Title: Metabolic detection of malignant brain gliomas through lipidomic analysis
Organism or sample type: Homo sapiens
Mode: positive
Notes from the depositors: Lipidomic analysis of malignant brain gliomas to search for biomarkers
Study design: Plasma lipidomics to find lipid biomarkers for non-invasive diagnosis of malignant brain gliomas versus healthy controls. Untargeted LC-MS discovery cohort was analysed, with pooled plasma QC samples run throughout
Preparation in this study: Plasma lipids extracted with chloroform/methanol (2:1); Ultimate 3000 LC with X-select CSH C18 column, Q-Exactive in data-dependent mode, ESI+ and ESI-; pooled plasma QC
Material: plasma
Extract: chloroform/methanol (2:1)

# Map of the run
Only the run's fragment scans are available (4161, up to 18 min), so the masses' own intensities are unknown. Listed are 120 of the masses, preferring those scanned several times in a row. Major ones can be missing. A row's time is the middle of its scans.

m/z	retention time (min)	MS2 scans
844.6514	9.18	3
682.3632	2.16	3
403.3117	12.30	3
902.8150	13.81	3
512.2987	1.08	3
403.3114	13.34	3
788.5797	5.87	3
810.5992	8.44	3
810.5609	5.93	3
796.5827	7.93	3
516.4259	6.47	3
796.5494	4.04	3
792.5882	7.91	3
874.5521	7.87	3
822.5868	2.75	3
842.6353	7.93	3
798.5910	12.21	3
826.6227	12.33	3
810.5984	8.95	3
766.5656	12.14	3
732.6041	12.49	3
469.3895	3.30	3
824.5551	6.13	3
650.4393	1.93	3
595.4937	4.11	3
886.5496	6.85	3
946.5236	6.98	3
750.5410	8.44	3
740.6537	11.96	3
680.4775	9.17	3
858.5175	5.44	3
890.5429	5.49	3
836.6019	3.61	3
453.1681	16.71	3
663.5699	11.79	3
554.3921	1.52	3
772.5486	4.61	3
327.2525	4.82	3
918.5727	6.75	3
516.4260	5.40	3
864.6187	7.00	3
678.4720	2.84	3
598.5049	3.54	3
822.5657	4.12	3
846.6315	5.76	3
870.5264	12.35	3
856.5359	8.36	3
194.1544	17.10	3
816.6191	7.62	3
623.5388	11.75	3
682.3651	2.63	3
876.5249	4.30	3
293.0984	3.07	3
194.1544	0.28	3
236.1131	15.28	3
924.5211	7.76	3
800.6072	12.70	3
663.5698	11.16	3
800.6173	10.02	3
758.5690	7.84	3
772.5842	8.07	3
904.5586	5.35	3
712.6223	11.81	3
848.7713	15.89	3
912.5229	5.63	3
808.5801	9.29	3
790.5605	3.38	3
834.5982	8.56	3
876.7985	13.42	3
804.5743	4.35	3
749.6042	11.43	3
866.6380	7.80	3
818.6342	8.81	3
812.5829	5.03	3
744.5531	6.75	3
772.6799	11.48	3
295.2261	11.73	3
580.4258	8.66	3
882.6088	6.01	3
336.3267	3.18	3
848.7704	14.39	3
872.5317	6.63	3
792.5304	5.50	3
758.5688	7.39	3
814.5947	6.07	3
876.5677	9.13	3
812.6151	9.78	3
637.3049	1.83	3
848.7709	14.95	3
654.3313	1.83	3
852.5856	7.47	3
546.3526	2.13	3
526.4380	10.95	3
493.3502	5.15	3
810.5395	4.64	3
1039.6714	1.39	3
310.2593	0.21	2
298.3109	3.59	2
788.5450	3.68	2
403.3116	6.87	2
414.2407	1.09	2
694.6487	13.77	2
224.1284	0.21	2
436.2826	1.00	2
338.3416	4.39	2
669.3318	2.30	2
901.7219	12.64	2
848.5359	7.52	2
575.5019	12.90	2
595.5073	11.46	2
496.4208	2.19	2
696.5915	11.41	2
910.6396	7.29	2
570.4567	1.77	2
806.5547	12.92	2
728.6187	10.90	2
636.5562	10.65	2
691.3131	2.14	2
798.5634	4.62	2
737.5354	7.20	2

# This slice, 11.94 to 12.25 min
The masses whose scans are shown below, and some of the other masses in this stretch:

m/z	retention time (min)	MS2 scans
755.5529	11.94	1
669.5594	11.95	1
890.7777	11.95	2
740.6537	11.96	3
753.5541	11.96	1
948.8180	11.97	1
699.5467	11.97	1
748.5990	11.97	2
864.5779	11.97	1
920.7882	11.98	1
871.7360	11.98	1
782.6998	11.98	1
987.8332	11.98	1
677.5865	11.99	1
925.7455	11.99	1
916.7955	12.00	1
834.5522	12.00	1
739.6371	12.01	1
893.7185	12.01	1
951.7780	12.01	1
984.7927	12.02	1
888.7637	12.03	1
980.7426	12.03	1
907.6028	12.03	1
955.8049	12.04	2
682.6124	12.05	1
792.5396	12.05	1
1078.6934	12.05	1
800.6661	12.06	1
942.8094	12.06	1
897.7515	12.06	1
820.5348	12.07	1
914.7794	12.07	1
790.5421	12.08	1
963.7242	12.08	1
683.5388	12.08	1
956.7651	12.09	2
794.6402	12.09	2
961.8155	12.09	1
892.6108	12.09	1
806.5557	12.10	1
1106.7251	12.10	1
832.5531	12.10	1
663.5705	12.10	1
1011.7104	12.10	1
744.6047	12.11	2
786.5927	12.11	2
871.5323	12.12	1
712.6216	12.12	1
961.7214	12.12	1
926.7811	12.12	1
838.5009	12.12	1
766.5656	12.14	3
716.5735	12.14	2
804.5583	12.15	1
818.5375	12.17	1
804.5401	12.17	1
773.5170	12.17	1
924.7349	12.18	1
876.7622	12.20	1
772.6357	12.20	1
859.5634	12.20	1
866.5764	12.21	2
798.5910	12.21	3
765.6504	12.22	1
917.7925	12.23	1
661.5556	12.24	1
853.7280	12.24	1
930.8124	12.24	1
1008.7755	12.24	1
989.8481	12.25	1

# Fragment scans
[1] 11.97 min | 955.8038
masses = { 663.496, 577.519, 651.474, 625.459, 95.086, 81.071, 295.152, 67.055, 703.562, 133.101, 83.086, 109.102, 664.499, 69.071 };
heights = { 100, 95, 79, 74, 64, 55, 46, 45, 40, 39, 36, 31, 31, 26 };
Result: Tentative composition C59H107N2O7+. Another ion of the same compound would help confirm this. Estimated probability 0.85.
Fragment ions: 703.562 C42H75N2O6+; 663.496 C38H67N2O7+; 295.152 C11H23N2O7+; 133.101 C10H13+; 109.102 C8H13+; 95.086 C7H11+; 83.086 C6H11+; 81.071 C6H9+; 69.071 C5H9+; 67.055 C5H7+

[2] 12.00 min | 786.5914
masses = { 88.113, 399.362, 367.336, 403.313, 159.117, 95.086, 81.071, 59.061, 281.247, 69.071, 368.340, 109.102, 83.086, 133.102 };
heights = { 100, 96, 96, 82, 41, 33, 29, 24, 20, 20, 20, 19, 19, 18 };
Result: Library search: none. No formula scored well. By mass alone: 133.102 C10H13+, 109.102 C8H13+, 95.086 C7H11+, 88.113 C5H14N+, 83.086 C6H11+, 81.071 C6H9+, 69.071 C5H9+, 59.061 C2H7N2+.

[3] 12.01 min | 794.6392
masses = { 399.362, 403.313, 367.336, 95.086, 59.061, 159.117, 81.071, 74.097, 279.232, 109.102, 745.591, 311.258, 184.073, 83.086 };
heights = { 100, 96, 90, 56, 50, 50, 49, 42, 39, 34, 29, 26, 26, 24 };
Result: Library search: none. No formula scored well. By mass alone: 109.102 C8H13+, 95.086 C7H11+, 83.086 C6H11+, 81.071 C6H9+, 74.097 C4H12N+, 59.061 C2H7N2+.

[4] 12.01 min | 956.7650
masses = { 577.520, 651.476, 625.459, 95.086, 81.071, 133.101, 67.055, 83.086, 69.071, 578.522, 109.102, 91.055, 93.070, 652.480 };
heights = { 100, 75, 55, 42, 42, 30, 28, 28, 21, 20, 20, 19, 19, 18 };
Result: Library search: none. No formula scored well. By mass alone: 133.101 C10H13+, 109.102 C8H13+, 95.086 C7H11+, 93.070 C7H9+, 91.055 C7H7+, 83.086 C6H11+, 81.071 C6H9+, 69.071 C5H9+, 67.055 C5H7+.

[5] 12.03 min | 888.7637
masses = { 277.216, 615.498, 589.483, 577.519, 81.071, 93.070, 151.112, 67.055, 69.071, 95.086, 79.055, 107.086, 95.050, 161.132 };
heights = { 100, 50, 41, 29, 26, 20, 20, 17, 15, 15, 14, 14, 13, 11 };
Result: Tentative composition C55H102NO7+.
Fragment ions: 615.498 C39H67O5+; 589.483 C37H65O5+; 577.519 C37H69O4+; 277.216 C18H29O2+; 161.132 C12H17+; 151.112 C10H15O+; 107.086 C8H11+; 95.086 C7H11+; 95.050 C6H7O+; 93.070 C7H9+; 81.071 C6H9+; 79.055 C6H7+; 69.071 C5H9+; 67.055 C5H7+

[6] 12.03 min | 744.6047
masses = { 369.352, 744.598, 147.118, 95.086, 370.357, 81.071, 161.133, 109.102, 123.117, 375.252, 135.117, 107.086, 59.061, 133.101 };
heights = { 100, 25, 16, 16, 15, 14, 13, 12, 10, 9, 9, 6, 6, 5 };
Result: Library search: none. No formula scored well. By mass alone: 161.133 C12H17+, 147.118 C11H15+, 135.117 C10H15+, 133.101 C10H13+, 123.117 C9H15+, 109.102 C8H13+, 107.086 C8H11+, 95.086 C7H11+, 81.071 C6H9+, 59.061 C2H7N2+.

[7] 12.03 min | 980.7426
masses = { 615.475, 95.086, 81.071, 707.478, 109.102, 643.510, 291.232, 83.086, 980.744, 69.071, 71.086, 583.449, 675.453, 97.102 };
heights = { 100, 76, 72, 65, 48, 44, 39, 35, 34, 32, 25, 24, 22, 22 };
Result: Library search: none. No formula scored well. By mass alone: 109.102 C8H13+, 97.102 C7H13+, 95.086 C7H11+, 83.086 C6H11+, 81.071 C6H9+, 71.086 C5H11+, 69.071 C5H9+.

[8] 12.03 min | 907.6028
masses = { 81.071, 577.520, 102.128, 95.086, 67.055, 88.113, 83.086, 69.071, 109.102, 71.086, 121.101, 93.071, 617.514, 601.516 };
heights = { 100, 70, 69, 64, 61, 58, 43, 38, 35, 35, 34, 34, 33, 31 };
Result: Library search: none. No formula scored well. By mass alone: 121.101 C9H13+, 109.102 C8H13+, 102.128 C6H16N+, 95.086 C7H11+, 93.071 C7H9+, 88.113 C5H14N+, 83.086 C6H11+, 81.071 C6H9+, 71.086 C5H11+, 69.071 C5H9+, 67.055 C5H7+.

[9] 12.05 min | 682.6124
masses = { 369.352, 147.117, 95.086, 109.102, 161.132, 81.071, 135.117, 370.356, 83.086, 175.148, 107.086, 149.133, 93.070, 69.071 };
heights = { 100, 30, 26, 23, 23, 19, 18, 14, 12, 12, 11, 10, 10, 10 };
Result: Probably CE 18:2;O, C45H76O3, as [M+NH4]+. Estimated probability 0.84.
Fragment ions: 369.352 C27H45+; 175.148 C13H19+; 161.132 C12H17+; 149.133 C11H17+; 147.117 C11H15+; 135.117 C10H15+; 109.102 C8H13+; 107.086 C8H11+; 95.086 C7H11+; 93.070 C7H9+; 83.086 C6H11+; 81.071 C6H9+; 69.071 C5H9+

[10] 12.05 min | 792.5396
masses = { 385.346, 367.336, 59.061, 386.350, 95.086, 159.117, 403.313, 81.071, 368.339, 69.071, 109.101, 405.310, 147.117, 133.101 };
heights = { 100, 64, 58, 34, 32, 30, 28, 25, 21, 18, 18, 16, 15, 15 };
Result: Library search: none. No formula scored well. By mass alone: 147.117 C11H15+, 133.101 C10H13+, 109.101 C8H13+, 95.086 C7H11+, 81.071 C6H9+, 69.071 C5H9+, 59.061 C2H7N2+.

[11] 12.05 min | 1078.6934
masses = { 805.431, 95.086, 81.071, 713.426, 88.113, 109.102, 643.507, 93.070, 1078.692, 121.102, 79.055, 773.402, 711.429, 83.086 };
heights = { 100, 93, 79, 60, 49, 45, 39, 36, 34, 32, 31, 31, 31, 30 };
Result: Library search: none. No formula scored well. By mass alone: 121.102 C9H13+, 109.102 C8H13+, 95.086 C7H11+, 93.070 C7H9+, 88.113 C5H14N+, 83.086 C6H11+, 81.071 C6H9+, 79.055 C6H7+.

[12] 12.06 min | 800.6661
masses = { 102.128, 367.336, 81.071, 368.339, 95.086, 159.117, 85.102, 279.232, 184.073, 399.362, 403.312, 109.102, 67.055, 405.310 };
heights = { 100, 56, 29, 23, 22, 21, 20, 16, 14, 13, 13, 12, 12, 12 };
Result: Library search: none. No formula scored well. By mass alone: 109.102 C8H13+, 102.128 C6H16N+, 95.086 C7H11+, 85.102 C6H13+, 81.071 C6H9+, 67.055 C5H7+.

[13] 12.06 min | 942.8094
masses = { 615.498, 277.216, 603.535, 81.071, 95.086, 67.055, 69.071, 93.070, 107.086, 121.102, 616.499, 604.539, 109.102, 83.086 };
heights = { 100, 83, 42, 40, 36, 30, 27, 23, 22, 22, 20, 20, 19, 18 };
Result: Tentative composition C59H108NO7+.
Fragment ions: 615.498 C39H67O5+; 603.535 C39H71O4+; 277.216 C18H29O2+; 121.102 C9H13+; 109.102 C8H13+; 107.086 C8H11+; 95.086 C7H11+; 93.070 C7H9+; 83.086 C6H11+; 81.071 C6H9+; 69.071 C5H9+; 67.055 C5H7+

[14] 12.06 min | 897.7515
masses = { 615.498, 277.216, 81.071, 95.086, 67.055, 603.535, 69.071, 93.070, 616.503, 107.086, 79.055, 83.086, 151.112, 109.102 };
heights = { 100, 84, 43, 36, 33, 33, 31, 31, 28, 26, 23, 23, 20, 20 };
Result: Tentative composition C55H102NaO7+.
Fragment ions: 151.112 C10H15O+; 109.102 C8H13+; 107.086 C8H11+; 95.086 C7H11+; 93.070 C7H9+; 83.086 C6H11+; 81.071 C6H9+; 79.055 C6H7+; 69.071 C5H9+; 67.055 C5H7+

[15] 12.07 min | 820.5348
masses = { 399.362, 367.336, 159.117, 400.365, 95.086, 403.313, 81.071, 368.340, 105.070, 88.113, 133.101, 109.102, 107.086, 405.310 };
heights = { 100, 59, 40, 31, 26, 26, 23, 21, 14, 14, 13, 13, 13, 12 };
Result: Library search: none. No formula scored well. By mass alone: 133.101 C10H13+, 109.102 C8H13+, 107.086 C8H11+, 105.070 C8H9+, 95.086 C7H11+, 88.113 C5H14N+, 81.071 C6H9+.

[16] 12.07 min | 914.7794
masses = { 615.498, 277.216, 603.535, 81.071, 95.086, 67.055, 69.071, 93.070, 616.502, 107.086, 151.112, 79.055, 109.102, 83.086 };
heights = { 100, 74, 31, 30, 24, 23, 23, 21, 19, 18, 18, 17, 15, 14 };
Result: Tentative composition C57H104NO7+. Estimated probability 0.64.
Fragment ions: 615.498 C39H67O5+; 603.535 C39H71O4+; 277.216 C18H29O2+; 151.112 C10H15O+; 109.102 C8H13+; 107.086 C8H11+; 95.086 C7H11+; 93.070 C7H9+; 83.086 C6H11+; 81.071 C6H9+; 79.055 C6H7+; 69.071 C5H9+; 67.055 C5H7+
Candidates for C57H100O7 [M+NH4]+, with the chance of each: 7% CCCCCCCCCCC=CCCCCCCCCCCCC(=O)OCC1OC(OC2CCC3(C)C(=CCC4C3CCC3(C)C(C(C)CCCC(C)C)CCC43)C2)C(O)C(O)C1O; 6% CCCCCCCCC=CCCCCCCCCCCCC(=O)OCC1OC(OC2CCC3(C)C(=CCC4C3CCC3(C)C(C(C)CCC(CC)C(C)C)CCC43)C2)C(O)C(O)C1O; 5% CCCCCCCCCCCCCCCCCCCCCCC(=O)OCC1OC(OC2CCC3(C)C(=CCC4C3CCC3(C)C(C(C)C=CC(C)C(C)C)CCC43)C2)C(O)C(O)C1O; 82% something else

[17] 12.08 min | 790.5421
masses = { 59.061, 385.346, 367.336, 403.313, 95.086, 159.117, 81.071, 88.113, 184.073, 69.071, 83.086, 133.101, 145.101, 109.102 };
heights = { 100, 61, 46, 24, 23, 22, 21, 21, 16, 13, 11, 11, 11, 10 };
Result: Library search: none. No formula scored well. By mass alone: 145.101 C11H13+, 109.102 C8H13+, 95.086 C7H11+, 88.113 C5H14N+, 83.086 C6H11+, 81.071 C6H9+, 69.071 C5H9+, 59.061 C2H7N2+.

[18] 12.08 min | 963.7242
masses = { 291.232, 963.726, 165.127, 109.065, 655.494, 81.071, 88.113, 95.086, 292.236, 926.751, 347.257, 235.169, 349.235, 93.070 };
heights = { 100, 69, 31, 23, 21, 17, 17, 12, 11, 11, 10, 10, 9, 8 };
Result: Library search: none. No formula scored well. By mass alone: 95.086 C7H11+, 93.070 C7H9+, 88.113 C5H14N+, 81.071 C6H9+.

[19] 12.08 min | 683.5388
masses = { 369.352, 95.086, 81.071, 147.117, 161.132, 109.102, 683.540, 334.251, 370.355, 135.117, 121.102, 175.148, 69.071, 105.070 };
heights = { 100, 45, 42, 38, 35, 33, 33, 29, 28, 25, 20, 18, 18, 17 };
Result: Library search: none. Formula candidates: C47H71O3+ 0.24. By mass alone: 147.117 C11H15+, 135.117 C10H15+, 121.102 C9H13+, 109.102 C8H13+, 105.070 C8H9+, 95.086 C7H11+, 81.071 C6H9+, 69.071 C5H9+.

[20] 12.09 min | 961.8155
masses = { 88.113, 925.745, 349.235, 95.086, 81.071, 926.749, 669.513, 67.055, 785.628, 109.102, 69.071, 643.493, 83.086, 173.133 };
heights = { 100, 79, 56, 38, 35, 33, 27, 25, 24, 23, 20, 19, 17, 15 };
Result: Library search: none. No formula scored well. By mass alone: 173.133 C13H17+, 109.102 C8H13+, 95.086 C7H11+, 88.113 C5H14N+, 83.086 C6H11+, 81.071 C6H9+, 69.071 C5H9+, 67.055 C5H7+.

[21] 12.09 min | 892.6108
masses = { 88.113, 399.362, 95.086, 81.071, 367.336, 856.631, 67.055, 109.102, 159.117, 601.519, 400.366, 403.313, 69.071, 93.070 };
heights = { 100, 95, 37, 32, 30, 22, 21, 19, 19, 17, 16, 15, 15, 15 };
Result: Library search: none. No formula scored well. By mass alone: 109.102 C8H13+, 95.086 C7H11+, 93.070 C7H9+, 88.113 C5H14N+, 81.071 C6H9+, 69.071 C5H9+, 67.055 C5H7+.

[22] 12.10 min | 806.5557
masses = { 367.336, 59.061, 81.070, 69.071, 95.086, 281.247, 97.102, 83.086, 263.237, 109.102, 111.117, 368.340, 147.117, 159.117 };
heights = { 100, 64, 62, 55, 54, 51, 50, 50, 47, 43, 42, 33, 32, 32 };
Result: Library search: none. No formula scored well. By mass alone: 111.117 C8H15+, 109.102 C8H13+, 97.102 C7H13+, 95.086 C7H11+, 83.086 C6H11+, 81.070 C6H9+, 69.071 C5H9+, 59.061 C2H7N2+.

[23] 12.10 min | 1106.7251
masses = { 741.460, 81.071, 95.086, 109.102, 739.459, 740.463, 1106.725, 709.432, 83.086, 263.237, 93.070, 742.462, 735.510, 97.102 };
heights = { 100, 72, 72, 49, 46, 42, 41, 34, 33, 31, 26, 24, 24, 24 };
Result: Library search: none. No formula scored well. By mass alone: 109.102 C8H13+, 97.102 C7H13+, 95.086 C7H11+, 93.070 C7H9+, 83.086 C6H11+, 81.071 C6H9+.

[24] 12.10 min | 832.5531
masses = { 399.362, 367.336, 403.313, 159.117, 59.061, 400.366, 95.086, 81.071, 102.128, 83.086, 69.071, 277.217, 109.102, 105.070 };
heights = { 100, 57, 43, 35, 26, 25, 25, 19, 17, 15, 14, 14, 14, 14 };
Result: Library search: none. No formula scored well. By mass alone: 109.102 C8H13+, 105.070 C8H9+, 102.128 C6H16N+, 95.086 C7H11+, 83.086 C6H11+, 81.071 C6H9+, 69.071 C5H9+, 59.061 C2H7N2+.

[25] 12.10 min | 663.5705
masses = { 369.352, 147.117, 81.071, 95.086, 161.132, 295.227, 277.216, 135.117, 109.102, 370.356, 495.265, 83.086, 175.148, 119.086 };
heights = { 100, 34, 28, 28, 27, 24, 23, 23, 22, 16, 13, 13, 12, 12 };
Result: Likely formula C45H74O3 ([M+H]+, ion C45H75O3+). Estimated probability 0.95.
Fragment ions: 369.352 C27H45+; 295.227 C18H31O3+; 277.216 C18H29O2+; 175.148 C13H19+; 161.132 C12H17+; 147.117 C11H15+; 135.117 C10H15+; 119.086 C9H11+; 109.102 C8H13+; 95.086 C7H11+; 83.086 C6H11+; 81.071 C6H9+

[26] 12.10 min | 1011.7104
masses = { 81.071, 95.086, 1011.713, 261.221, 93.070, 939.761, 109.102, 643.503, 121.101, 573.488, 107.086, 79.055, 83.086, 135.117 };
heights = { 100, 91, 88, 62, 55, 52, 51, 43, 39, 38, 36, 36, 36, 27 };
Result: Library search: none. No formula scored well. By mass alone: 135.117 C10H15+, 121.101 C9H13+, 109.102 C8H13+, 107.086 C8H11+, 95.086 C7H11+, 93.070 C7H9+, 83.086 C6H11+, 81.071 C6H9+, 79.055 C6H7+.

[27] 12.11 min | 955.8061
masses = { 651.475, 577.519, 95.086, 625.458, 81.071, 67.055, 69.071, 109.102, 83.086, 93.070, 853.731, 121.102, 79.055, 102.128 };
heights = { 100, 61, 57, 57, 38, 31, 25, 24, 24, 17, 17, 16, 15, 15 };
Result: Tentative composition C59H107N2O7+. Another ion of the same compound would help confirm this. Estimated probability 0.76.
Fragment ions: 853.731 C55H97O6+; 121.102 C9H13+; 109.102 C8H13+; 102.128 C6H16N+; 95.086 C7H11+; 93.070 C7H9+; 83.086 C6H11+; 81.071 C6H9+; 79.055 C6H7+; 69.071 C5H9+; 67.055 C5H7+

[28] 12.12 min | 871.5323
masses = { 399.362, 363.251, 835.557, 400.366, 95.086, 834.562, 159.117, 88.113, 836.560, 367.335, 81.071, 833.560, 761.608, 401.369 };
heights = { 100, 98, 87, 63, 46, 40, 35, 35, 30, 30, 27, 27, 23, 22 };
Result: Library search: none. No formula scored well. Neutral losses: HCl to 835.557. By mass alone: 95.086 C7H11+, 88.113 C5H14N+, 81.071 C6H9+.

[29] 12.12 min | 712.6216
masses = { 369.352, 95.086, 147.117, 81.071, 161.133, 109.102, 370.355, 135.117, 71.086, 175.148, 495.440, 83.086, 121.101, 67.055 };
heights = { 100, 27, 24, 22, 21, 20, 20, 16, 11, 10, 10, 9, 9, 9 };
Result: [M+NH4]+ of C46H78O4; a weak lead is CCCCCCCCC=CCCCCCCCC(=O)OC(=O)OC1CCC2(C)C(=CCC3C2CCC2(C)C(C(C)CCCC(C)C)CCC32)C1 or something close to it. Estimated probability 0.52. Likely class: Steroids and steroid derivatives.
Fragment ions: 495.440 C31H59O4+; 369.352 C27H45+; 175.148 C13H19+; 161.133 C12H17+; 147.117 C11H15+; 135.117 C10H15+; 121.101 C9H13+; 109.102 C8H13+; 95.086 C7H11+; 83.086 C6H11+; 81.071 C6H9+; 71.086 C5H11+; 67.055 C5H7+

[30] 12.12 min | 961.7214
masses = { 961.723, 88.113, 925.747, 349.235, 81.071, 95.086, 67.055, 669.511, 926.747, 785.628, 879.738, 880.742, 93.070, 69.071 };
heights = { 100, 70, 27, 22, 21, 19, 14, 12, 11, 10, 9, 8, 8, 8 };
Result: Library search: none. No formula scored well. Neutral losses: HCl to 925.747. By mass alone: 95.086 C7H11+, 93.070 C7H9+, 88.113 C5H14N+, 81.071 C6H9+, 69.071 C5H9+, 67.055 C5H7+.

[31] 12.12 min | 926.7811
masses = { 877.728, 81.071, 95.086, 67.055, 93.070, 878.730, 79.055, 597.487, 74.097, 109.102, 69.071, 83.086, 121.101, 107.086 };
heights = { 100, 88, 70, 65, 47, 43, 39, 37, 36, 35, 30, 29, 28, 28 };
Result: Tentative composition C58H104NO7+. Estimated probability 0.52.
Fragment ions: 877.728 C57H97O6+; 597.487 C39H65O4+; 121.101 C9H13+; 109.102 C8H13+; 107.086 C8H11+; 95.086 C7H11+; 93.070 C7H9+; 83.086 C6H11+; 81.071 C6H9+; 79.055 C6H7+; 69.071 C5H9+; 67.055 C5H7+

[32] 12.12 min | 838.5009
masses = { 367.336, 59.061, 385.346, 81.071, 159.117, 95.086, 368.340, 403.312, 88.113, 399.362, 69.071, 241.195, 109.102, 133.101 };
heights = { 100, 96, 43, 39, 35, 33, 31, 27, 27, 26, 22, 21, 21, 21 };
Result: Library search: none. No formula scored well. By mass alone: 133.101 C10H13+, 109.102 C8H13+, 95.086 C7H11+, 88.113 C5H14N+, 81.071 C6H9+, 69.071 C5H9+, 59.061 C2H7N2+.

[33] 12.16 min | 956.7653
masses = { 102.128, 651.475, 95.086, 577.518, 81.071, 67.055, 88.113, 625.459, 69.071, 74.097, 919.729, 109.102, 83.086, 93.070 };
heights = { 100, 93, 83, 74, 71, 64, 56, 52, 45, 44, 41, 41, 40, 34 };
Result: Tentative composition C57H107KNO7+. Another ion of the same compound would help confirm this. Estimated probability 0.54.
Fragment ions: 625.459 C38H66KO4+; 577.518 C37H69O4+; 109.102 C8H13+; 102.128 C6H16N+; 95.086 C7H11+; 93.070 C7H9+; 88.113 C5H14N+; 83.086 C6H11+; 81.071 C6H9+; 74.097 C4H12N+; 69.071 C5H9+; 67.055 C5H7+

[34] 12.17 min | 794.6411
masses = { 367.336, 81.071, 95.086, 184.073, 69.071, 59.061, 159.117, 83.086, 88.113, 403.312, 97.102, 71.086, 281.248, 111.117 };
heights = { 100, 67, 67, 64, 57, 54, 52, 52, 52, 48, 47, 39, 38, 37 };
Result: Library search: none. No formula scored well. By mass alone: 111.117 C8H15+, 97.102 C7H13+, 95.086 C7H11+, 88.113 C5H14N+, 83.086 C6H11+, 81.071 C6H9+, 71.086 C5H11+, 69.071 C5H9+, 59.061 C2H7N2+.

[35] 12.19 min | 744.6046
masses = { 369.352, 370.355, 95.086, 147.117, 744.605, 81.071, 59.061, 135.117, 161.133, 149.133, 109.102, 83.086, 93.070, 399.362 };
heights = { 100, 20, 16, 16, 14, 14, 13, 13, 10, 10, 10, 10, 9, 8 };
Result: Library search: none. No formula scored well. By mass alone: 149.133 C11H17+, 135.117 C10H15+, 109.102 C8H13+, 95.086 C7H11+, 93.070 C7H9+, 83.086 C6H11+, 81.071 C6H9+, 59.061 C2H7N2+.

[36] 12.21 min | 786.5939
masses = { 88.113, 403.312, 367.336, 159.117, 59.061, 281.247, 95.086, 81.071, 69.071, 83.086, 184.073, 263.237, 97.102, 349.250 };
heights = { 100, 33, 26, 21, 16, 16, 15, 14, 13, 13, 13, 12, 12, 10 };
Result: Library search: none. No formula scored well. By mass alone: 97.102 C7H13+, 95.086 C7H11+, 88.113 C5H14N+, 83.086 C6H11+, 81.071 C6H9+, 69.071 C5H9+, 59.061 C2H7N2+.

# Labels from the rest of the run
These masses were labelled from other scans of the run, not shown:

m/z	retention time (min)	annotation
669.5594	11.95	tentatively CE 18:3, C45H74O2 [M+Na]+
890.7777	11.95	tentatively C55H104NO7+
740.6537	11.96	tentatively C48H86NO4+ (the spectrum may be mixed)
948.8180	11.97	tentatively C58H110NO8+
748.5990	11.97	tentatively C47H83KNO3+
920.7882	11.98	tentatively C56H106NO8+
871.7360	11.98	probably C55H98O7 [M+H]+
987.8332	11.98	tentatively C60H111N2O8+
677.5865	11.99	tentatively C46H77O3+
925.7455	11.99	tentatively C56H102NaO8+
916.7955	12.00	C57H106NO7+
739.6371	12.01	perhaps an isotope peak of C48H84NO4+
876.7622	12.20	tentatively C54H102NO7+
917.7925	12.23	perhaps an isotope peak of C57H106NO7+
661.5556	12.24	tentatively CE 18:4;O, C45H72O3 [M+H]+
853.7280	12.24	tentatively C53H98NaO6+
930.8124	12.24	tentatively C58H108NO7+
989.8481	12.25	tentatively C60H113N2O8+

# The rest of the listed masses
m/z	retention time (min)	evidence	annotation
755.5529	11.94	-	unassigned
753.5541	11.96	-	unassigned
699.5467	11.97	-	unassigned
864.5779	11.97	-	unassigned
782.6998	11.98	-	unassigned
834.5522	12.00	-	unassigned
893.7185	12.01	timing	probably [M+Na]+ of the molecule that gives 871.7360 (C55H98O7)
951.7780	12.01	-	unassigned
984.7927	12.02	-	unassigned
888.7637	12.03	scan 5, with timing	probably [M+NH4]+ of the molecule that gives 871.7360 (C55H98O7)
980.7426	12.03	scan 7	unassigned
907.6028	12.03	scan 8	unassigned
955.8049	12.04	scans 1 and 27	tentatively C59H107N2O7+
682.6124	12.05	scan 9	likely CE 18:2;O, C45H76O3 [M+NH4]+
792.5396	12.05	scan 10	unassigned
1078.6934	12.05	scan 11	unassigned
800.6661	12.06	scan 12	unassigned
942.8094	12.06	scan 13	tentatively C59H108NO7+
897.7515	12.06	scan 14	tentatively C55H102NaO7+
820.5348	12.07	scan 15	unassigned
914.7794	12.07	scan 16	tentatively C57H104NO7+
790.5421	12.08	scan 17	unassigned
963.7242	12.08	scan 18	unassigned
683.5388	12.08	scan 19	unassigned
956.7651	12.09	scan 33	tentatively C57H107KNO7+
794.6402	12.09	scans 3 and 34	unassigned
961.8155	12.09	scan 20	unassigned
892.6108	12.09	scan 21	unassigned
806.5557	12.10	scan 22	unassigned
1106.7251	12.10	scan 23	unassigned
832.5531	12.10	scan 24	unassigned
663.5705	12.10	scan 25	probably C45H74O3 [M+H]+
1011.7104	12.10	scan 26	unassigned
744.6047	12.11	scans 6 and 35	unassigned
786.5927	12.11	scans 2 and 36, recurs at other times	unassigned (perhaps background, or a peak's tail)
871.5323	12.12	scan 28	unassigned
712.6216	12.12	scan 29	tentatively CCCCCCCCC=CCCCCCCCC(=O)OC(=O)OC1CCC2(C)C(=CCC3C2CCC2(C)C(C(C)CCCC(C)C)CCC32)C1 or an isomer, C46H78O4 [M+NH4]+
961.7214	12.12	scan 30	unassigned
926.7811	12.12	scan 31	tentatively C58H104NO7+
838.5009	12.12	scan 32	unassigned
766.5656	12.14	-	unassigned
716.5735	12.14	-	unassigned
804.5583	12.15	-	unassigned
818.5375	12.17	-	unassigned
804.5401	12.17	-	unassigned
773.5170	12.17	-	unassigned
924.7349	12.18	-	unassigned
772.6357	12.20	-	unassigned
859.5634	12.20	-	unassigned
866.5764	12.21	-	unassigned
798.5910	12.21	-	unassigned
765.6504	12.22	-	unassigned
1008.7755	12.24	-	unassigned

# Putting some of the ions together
- At 11.98 min, 3 masses probably come from one molecule, C55H98O7: 871.7360 [M+H]+, 893.7185 [M+Na]+ and 888.7637 [M+NH4]+.